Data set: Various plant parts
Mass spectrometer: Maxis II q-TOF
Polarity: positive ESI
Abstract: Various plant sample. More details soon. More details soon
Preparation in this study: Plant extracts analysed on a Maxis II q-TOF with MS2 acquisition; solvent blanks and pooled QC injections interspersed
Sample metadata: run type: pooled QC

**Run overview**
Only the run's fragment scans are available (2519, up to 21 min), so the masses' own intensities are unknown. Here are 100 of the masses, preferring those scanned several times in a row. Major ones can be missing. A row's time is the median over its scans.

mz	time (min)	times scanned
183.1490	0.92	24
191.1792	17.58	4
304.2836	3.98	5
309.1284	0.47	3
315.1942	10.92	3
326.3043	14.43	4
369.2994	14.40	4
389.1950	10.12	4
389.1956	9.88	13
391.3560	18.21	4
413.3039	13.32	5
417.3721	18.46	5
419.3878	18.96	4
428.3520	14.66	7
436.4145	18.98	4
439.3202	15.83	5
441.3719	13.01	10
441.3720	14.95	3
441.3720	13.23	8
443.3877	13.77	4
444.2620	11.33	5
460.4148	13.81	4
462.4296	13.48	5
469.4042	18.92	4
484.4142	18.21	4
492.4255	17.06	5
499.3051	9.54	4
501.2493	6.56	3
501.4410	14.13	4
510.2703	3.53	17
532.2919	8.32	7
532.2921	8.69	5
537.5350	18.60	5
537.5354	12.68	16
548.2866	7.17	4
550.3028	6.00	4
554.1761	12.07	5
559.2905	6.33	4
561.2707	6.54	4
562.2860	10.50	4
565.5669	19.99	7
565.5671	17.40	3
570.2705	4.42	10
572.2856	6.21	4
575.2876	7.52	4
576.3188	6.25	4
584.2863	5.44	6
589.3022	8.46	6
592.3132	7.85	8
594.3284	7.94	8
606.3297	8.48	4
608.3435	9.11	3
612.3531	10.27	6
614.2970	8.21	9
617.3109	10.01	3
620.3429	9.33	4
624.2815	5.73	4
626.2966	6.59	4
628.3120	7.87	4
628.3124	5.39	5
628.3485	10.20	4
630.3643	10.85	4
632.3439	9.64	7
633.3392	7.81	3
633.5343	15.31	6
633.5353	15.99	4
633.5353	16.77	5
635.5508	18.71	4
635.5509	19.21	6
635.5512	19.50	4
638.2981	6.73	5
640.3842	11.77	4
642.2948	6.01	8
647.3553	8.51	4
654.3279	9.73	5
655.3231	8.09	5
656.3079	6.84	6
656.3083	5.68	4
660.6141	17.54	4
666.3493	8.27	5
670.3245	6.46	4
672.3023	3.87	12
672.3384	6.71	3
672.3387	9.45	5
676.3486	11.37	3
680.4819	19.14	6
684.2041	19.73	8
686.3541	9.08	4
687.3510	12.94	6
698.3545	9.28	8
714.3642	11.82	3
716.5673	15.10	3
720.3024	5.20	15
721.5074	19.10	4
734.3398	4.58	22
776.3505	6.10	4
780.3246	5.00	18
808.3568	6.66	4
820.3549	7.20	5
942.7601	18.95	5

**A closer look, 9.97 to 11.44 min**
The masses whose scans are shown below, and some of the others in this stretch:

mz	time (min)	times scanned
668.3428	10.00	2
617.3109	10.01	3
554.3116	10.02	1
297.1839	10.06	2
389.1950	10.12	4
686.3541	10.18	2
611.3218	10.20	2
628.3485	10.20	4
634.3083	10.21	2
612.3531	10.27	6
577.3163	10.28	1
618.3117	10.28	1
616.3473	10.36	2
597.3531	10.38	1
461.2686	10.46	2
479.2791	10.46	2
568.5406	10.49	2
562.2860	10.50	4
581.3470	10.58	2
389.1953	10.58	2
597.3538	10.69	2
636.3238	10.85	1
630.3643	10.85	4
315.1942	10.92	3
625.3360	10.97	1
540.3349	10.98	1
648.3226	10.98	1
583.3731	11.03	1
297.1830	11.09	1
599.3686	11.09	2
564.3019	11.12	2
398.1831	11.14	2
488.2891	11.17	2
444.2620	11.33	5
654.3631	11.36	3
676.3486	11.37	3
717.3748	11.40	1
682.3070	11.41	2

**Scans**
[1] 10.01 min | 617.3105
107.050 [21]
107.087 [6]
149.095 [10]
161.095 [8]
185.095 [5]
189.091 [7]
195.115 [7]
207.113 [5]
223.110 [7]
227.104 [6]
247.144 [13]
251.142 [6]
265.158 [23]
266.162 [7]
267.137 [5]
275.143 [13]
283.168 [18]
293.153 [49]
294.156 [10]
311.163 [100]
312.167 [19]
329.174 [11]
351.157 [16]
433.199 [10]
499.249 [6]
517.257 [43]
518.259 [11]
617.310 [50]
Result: C35H46NaO8+; most likely C35H46O8 as [M+Na]+. No structure assigned. Likely class: Prenol lipids. This ion alone may not settle the call.
Peak assignments:
617.310 = precursor
189.091 = C12H13O2+
107.087 = C8H11+
107.050 = C7H7O+

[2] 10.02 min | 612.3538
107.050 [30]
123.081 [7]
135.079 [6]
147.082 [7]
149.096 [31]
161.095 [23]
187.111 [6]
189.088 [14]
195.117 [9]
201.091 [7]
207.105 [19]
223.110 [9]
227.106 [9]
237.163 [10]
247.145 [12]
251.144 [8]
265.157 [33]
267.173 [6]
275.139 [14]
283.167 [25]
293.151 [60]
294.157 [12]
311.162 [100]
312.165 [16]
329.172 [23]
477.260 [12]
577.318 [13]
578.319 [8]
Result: C35H50NO8+; most likely C35H46O8 as [M+NH4]+. No structure assigned. Likely class: Prenol lipids.
Peak assignments:
577.318 = C35H45O7+
477.260 = C30H37O5+
329.172 = C20H25O4+
311.162 = C20H23O3+
293.151 = C20H21O2+
283.167 = C19H23O2+
275.139 = C20H19O+
267.173 = C19H23O+
265.157 = C19H21O+
251.144 = C18H19O+
247.145 = C19H19+
237.163 = C18H21+
227.106 = C15H15O2+
223.110 = C16H15O+
201.091 = C13H13O2+
195.117 = C15H15+
187.111 = C13H15O+
161.095 = C11H13O+
149.096 = C10H13O+
147.082 = C10H11O+
135.079 = C9H11O+
123.081 = C8H11O+
107.050 = C7H7O+

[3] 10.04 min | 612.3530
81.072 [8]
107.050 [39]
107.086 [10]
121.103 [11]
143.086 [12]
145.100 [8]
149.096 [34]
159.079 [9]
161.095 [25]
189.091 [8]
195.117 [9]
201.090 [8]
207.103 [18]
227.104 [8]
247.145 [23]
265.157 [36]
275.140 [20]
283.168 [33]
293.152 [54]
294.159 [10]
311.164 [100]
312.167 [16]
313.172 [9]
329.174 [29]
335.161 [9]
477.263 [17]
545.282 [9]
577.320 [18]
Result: C35H50NO8+; most likely C35H46O8 as [M+NH4]+. No structure assigned. Likely class: Prenol lipids.
Peak assignments:
577.320 = C35H45O7+
545.282 = C34H41O6+
477.263 = C30H37O5+
335.161 = C22H23O3+
329.174 = C20H25O4+
311.164 = C20H23O3+
293.152 = C20H21O2+
283.168 = C19H23O2+
275.140 = C20H19O+
265.157 = C19H21O+
247.145 = C19H19+
227.104 = C15H15O2+
207.103 = C12H15O3+
201.090 = C13H13O2+
195.117 = C15H15+
189.091 = C12H13O2+
161.095 = C11H13O+
159.079 = C11H11O+
149.096 = C10H13O+
145.100 = C11H13+
143.086 = C11H11+
121.103 = C9H13+
107.086 = C8H11+
107.050 = C7H7O+

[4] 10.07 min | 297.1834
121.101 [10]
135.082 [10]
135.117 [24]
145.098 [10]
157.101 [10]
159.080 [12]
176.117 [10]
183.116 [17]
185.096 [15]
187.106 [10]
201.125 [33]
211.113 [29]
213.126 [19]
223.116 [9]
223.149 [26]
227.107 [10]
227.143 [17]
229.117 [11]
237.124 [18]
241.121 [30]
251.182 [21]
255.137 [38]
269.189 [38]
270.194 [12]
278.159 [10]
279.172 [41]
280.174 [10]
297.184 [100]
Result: The ion is C20H25O2+.
Peak assignments:
297.184 = precursor
279.172 = C20H23O+
269.189 = C19H25O+
255.137 = C17H19O2+
251.182 = C19H23+
241.121 = C16H17O2+
227.143 = C16H19O+
227.107 = C15H15O2+
223.149 = C17H19+
213.126 = C15H17O+
211.113 = C15H15O+
201.125 = C14H17O+
185.096 = C13H13O+
183.116 = C14H15+
159.080 = C11H11O+
157.101 = C12H13+
135.117 = C10H15+
135.082 = C9H11O+
121.101 = C9H13+

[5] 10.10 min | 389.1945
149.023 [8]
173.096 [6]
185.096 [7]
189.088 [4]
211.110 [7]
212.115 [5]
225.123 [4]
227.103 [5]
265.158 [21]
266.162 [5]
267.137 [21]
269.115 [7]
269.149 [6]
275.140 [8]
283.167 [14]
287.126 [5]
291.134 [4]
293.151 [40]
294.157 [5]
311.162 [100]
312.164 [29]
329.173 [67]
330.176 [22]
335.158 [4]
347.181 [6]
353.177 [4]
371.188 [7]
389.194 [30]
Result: C22H29O6+; most likely C22H28O6 as [M+H]+. No structure assigned. Likely class: Prenol lipids.
Peak assignments:
389.194 = precursor
371.188 = C22H27O5+
353.177 = C22H25O4+
347.181 = C20H27O5+
329.173 = C20H25O4+
311.162 = C20H23O3+
293.151 = C20H21O2+
291.134 = C20H19O2+
287.126 = C17H19O4+
283.167 = C19H23O2+
275.140 = C20H19O+
269.115 = C17H17O3+
267.137 = C18H19O2+
265.158 = C19H21O+
211.110 = C15H15O+
185.096 = C13H13O+
173.096 = C12H13O+
149.023 = C8H5O3+

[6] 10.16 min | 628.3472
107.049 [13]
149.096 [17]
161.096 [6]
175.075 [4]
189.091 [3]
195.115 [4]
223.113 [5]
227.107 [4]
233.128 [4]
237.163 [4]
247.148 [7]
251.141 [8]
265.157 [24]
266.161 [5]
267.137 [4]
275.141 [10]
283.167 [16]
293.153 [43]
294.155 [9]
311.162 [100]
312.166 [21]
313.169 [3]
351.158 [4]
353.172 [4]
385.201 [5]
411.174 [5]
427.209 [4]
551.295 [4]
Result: C35H50NO9+; most likely C35H46O9 as [M+NH4]+. No structure assigned. Likely class: Prenol lipids.
Peak assignments:
411.174 = C24H27O6+
385.201 = C23H29O5+
351.158 = C22H23O4+
311.162 = C20H23O3+
293.153 = C20H21O2+
283.167 = C19H23O2+
275.141 = C20H19O+
265.157 = C19H21O+
251.141 = C18H19O+
247.148 = C19H19+
237.163 = C18H21+
227.107 = C15H15O2+
223.113 = C16H15O+
195.115 = C15H15+
161.096 = C11H13O+
149.096 = C10H13O+
107.049 = C7H7O+

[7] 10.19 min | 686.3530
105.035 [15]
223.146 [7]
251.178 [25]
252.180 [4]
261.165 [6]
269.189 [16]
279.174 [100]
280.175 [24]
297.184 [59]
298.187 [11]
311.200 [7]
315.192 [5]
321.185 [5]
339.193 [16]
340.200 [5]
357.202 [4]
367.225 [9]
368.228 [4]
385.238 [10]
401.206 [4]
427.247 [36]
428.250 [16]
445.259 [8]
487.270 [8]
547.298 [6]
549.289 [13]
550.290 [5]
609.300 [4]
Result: C37H52NO11+; most likely C37H48O11 as [M+NH4]+. No structure assigned.
Peak assignments:
609.300 = C35H45O9+
550.290 = C36H40NO4+
549.289 = C33H41O7+
487.270 = C28H39O7+
427.247 = C26H35O5+
385.238 = C24H33O4+
367.225 = C24H31O3+
357.202 = C22H29O4+
340.200 = C14H30NO8+
339.193 = C22H27O3+
321.185 = C22H25O2+
315.192 = C20H27O3+
311.200 = C21H27O2+
297.184 = C20H25O2+
279.174 = C20H23O+
269.189 = C19H25O+
261.165 = C20H21+
251.178 = C19H23+
223.146 = C17H19+
105.035 = C7H5O+

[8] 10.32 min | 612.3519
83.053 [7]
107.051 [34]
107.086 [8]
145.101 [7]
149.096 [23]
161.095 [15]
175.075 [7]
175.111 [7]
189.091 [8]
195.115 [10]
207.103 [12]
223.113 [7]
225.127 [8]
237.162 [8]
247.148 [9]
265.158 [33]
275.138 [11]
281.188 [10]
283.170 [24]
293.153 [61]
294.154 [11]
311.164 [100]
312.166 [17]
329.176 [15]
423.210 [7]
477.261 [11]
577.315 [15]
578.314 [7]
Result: C35H50NO8+; most likely C35H46O8 as [M+NH4]+. No structure assigned. Likely class: Prenol lipids.
Peak assignments:
578.314 = C34H44NO7+
577.315 = C35H45O7+
477.261 = C30H37O5+
329.176 = C20H25O4+
311.164 = C20H23O3+
293.153 = C20H21O2+
283.170 = C19H23O2+
281.188 = C20H25O+
265.158 = C19H21O+
247.148 = C19H19+
237.162 = C18H21+
225.127 = C16H17O+
223.113 = C16H15O+
207.103 = C12H15O3+
195.115 = C15H15+
189.091 = C12H13O2+
175.111 = C12H15O+
175.075 = C11H11O2+
161.095 = C11H13O+
149.096 = C10H13O+
145.101 = C11H13+
107.086 = C8H11+
107.051 = C7H7O+

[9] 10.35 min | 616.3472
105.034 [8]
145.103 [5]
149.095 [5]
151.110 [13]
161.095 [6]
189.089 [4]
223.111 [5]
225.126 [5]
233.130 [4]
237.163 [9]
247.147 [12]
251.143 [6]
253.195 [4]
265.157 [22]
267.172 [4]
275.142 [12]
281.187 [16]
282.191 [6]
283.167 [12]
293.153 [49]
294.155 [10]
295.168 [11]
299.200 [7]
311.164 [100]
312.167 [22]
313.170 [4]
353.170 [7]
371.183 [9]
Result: C34H50NO9+; most likely C34H46O9 as [M+NH4]+. No structure assigned. Likely class: Prenol lipids.
Peak assignments:
371.183 = C22H27O5+
353.170 = C22H25O4+
311.164 = C20H23O3+
299.200 = C20H27O2+
295.168 = C20H23O2+
293.153 = C20H21O2+
283.167 = C19H23O2+
281.187 = C20H25O+
275.142 = C20H19O+
267.172 = C19H23O+
265.157 = C19H21O+
251.143 = C18H19O+
247.147 = C19H19+
237.163 = C18H21+
225.126 = C16H17O+
223.111 = C16H15O+
189.089 = C12H13O2+
161.095 = C11H13O+
151.110 = C10H15O+
149.095 = C10H13O+
105.034 = C7H5O+

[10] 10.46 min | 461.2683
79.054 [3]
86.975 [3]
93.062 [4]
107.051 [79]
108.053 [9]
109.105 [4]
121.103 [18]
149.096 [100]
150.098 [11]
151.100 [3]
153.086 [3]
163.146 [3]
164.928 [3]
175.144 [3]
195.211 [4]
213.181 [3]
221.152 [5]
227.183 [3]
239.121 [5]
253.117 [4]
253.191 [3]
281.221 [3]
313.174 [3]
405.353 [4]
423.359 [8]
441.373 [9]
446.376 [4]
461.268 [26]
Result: The ion is C30H37O4+. This ion alone may not settle the call.
Peak assignments:
461.268 = precursor
221.152 = C14H21O2+
149.096 = C10H13O+
121.103 = C9H13+
107.051 = C7H7O+

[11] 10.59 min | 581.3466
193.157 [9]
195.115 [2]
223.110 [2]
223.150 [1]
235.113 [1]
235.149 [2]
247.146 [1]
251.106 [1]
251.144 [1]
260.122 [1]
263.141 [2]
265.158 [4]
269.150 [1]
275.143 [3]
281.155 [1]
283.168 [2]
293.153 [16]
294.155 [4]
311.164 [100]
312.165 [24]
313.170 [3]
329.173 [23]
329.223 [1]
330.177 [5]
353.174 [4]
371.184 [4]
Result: The ion is C35H49O7+.
Peak assignments:
353.174 = C22H25O4+
329.173 = C20H25O4+
311.164 = C20H23O3+
293.153 = C20H21O2+
193.157 = C13H21O+

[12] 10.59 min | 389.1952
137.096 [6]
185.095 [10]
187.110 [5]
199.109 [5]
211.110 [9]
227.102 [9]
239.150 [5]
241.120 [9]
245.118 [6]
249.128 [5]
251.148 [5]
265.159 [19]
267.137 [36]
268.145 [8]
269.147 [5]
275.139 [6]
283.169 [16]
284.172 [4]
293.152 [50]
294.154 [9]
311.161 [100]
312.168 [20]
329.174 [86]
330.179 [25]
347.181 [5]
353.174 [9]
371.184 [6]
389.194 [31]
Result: C22H29O6+; most likely C22H28O6 as [M+H]+. No structure assigned. Likely class: Prenol lipids.
Peak assignments:
389.194 = precursor
371.184 = C22H27O5+
353.174 = C22H25O4+
347.181 = C20H27O5+
329.174 = C20H25O4+
311.161 = C20H23O3+
293.152 = C20H21O2+
283.169 = C19H23O2+
275.139 = C20H19O+
267.137 = C18H19O2+
265.159 = C19H21O+
251.148 = C11H23O6+
245.118 = C15H17O3+
241.120 = C16H17O2+
239.150 = C10H23O6+
211.110 = C15H15O+
199.109 = C14H15O+
187.110 = C13H15O+
185.095 = C13H13O+
137.096 = C9H13O+

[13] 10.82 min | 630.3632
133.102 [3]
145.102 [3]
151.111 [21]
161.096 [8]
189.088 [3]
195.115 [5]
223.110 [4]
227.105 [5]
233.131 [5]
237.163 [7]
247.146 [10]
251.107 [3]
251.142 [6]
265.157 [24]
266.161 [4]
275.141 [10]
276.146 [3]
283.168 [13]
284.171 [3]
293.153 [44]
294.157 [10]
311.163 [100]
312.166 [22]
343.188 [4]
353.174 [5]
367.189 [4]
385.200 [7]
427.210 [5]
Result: C35H52NO9+; most likely C35H48O9 as [M+NH4]+. No structure assigned. Likely class: Prenol lipids.
Peak assignments:
427.210 = C25H31O6+
385.200 = C23H29O5+
367.189 = C23H27O4+
353.174 = C22H25O4+
343.188 = C21H27O4+
311.163 = C20H23O3+
293.153 = C20H21O2+
283.168 = C19H23O2+
275.141 = C20H19O+
265.157 = C19H21O+
251.142 = C18H19O+
247.146 = C19H19+
237.163 = C18H21+
233.131 = C18H17+
227.105 = C15H15O2+
223.110 = C16H15O+
195.115 = C15H15+
161.096 = C11H13O+
151.111 = C10H15O+

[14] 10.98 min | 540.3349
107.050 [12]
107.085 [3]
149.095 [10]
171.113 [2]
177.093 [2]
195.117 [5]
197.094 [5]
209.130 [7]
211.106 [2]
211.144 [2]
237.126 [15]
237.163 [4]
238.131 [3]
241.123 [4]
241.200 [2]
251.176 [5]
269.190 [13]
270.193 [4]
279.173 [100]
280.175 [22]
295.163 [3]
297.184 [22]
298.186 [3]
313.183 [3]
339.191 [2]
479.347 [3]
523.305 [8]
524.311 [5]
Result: C32H46NO6+; most likely C32H42O6 as [M+NH4]+. No structure assigned. Likely class: Prenol lipids.
Peak assignments:
523.305 = C32H43O6+
297.184 = C20H25O2+
279.173 = C20H23O+
269.190 = C19H25O+
251.176 = C19H23+
241.123 = C16H17O2+
237.126 = C17H17O+
209.130 = C16H17+
197.094 = C14H13O+
195.117 = C15H15+
149.095 = C10H13O+
107.050 = C7H7O+

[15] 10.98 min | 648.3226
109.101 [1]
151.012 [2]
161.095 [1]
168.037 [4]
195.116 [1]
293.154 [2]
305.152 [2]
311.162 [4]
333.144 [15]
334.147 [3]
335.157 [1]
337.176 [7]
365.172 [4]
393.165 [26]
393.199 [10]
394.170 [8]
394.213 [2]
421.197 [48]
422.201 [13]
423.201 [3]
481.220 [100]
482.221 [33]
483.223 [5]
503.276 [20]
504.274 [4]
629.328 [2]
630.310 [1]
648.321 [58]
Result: Unassigned.

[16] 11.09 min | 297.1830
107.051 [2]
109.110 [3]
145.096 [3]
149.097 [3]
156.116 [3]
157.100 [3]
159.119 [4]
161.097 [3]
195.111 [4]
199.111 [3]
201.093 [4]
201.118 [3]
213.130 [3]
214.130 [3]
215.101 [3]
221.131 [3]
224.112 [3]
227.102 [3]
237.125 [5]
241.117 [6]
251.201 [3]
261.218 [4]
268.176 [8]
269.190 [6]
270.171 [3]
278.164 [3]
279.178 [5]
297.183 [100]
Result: The ion is C20H25O2+. This scan alone may not settle the call.

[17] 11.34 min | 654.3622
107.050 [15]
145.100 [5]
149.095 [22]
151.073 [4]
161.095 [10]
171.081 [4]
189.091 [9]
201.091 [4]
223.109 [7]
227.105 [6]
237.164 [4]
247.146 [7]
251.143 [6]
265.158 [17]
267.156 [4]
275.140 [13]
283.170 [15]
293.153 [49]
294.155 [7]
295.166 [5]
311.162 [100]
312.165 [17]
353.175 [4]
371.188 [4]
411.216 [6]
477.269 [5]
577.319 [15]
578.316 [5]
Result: C37H52NO9+; most likely C37H48O9 as [M+NH4]+. No structure assigned. Likely class: Prenol lipids.
Peak assignments:
578.316 = C34H44NO7+
577.319 = C35H45O7+
411.216 = C25H31O5+
353.175 = C22H25O4+
311.162 = C20H23O3+
295.166 = C20H23O2+
293.153 = C20H21O2+
283.170 = C19H23O2+
275.140 = C20H19O+
265.158 = C19H21O+
251.143 = C18H19O+
247.146 = C19H19+
237.164 = C18H21+
227.105 = C15H15O2+
223.109 = C16H15O+
201.091 = C13H13O2+
189.091 = C12H13O2+
161.095 = C11H13O+
149.095 = C10H13O+
145.100 = C11H13+
107.050 = C7H7O+

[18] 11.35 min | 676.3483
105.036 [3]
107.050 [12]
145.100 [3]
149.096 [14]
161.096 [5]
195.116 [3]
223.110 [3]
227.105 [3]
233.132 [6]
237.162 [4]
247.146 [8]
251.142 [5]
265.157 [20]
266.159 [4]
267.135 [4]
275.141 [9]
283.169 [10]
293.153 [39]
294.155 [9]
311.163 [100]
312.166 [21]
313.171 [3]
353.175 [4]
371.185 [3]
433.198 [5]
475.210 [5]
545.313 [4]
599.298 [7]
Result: C39H50NO9+; most likely C39H46O9 as [M+NH4]+. No structure assigned. Likely class: Prenol lipids.
Peak assignments:
599.298 = C37H43O7+
545.313 = C31H45O8+
475.210 = C29H31O6+
433.198 = C27H29O5+
311.163 = C20H23O3+
293.153 = C20H21O2+
283.169 = C19H23O2+
275.141 = C20H19O+
265.157 = C19H21O+
251.142 = C18H19O+
247.146 = C19H19+
237.162 = C18H21+
233.132 = C18H17+
161.096 = C11H13O+
149.096 = C10H13O+
107.050 = C7H7O+

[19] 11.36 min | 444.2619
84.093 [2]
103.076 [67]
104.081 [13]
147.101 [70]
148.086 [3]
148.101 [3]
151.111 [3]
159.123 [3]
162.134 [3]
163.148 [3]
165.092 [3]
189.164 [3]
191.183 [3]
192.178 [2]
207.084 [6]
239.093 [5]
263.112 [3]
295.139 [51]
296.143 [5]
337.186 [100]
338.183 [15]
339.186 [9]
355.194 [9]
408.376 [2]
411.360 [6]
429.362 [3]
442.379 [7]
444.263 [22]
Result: Formula candidates: C22H38NO8+, score 0.19.

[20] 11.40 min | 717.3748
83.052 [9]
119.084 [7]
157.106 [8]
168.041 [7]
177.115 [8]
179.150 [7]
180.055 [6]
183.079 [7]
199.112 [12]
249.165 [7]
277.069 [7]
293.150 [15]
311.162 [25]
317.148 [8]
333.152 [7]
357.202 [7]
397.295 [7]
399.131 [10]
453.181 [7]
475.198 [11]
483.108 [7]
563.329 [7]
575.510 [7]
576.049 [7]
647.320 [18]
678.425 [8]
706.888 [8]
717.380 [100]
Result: The ion is C41H53N2O9+. This ion alone may not settle the call.
Peak assignments:
717.380 = precursor
647.320 = C38H47O9+
475.198 = C25H31O9+
399.131 = C24H19N2O4+
317.148 = C17H21N2O4+
249.165 = C19H21+
199.112 = C14H15O+
183.079 = C13H11O+
119.084 = C9H11+

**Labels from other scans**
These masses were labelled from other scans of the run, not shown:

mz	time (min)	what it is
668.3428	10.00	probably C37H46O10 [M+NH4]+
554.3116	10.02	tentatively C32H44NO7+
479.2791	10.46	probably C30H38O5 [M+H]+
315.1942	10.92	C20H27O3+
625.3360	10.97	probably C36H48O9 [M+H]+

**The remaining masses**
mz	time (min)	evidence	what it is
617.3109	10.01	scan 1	probably C35H46O8 [M+Na]+
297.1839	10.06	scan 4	C20H25O2+
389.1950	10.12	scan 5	probably C22H28O6 [M+H]+
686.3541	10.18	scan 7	probably C37H48O11 [M+NH4]+
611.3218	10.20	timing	probably [M+H]+ of the molecule that gives 628.3485 (C35H46O9)
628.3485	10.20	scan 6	probably C35H46O9 [M+NH4]+
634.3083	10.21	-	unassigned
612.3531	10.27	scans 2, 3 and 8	probably C35H46O8 [M+NH4]+
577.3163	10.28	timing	probably [M+H-H2O]+ of the molecule that gives 612.3531 (C35H46O8)
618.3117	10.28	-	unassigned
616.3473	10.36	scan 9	probably C34H46O9 [M+NH4]+
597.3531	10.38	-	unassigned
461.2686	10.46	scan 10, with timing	probably [M+H-H2O]+ of the molecule that gives 479.2791 (C30H38O5)
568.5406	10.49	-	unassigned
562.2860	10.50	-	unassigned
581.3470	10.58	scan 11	C35H49O7+
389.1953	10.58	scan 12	probably C22H28O6 [M+H]+
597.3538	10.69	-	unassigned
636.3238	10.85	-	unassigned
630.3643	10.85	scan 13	probably C35H48O9 [M+NH4]+
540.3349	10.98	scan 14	probably C32H42O6 [M+NH4]+
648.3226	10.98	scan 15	unassigned
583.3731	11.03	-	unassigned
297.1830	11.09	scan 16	probably C20H25O2+
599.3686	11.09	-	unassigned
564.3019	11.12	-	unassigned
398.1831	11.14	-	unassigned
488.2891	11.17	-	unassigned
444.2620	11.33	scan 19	unassigned
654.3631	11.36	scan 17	probably C37H48O9 [M+NH4]+
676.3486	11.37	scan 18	probably C39H46O9 [M+NH4]+
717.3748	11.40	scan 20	probably C41H53N2O9+
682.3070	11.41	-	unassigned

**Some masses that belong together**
- At 10.20 min, 2 masses probably come from one molecule, C35H46O9: 628.3485 [M+NH4]+ and 611.3218 [M+H]+.
- At 10.27 min, 2 masses probably come from one molecule, C35H46O8: 612.3531 [M+NH4]+ and 577.3163 [M+H-H2O]+.
- At 10.46 min, 2 masses probably come from one molecule, C30H38O5: 479.2791 [M+H]+ and 461.2686 [M+H-H2O]+.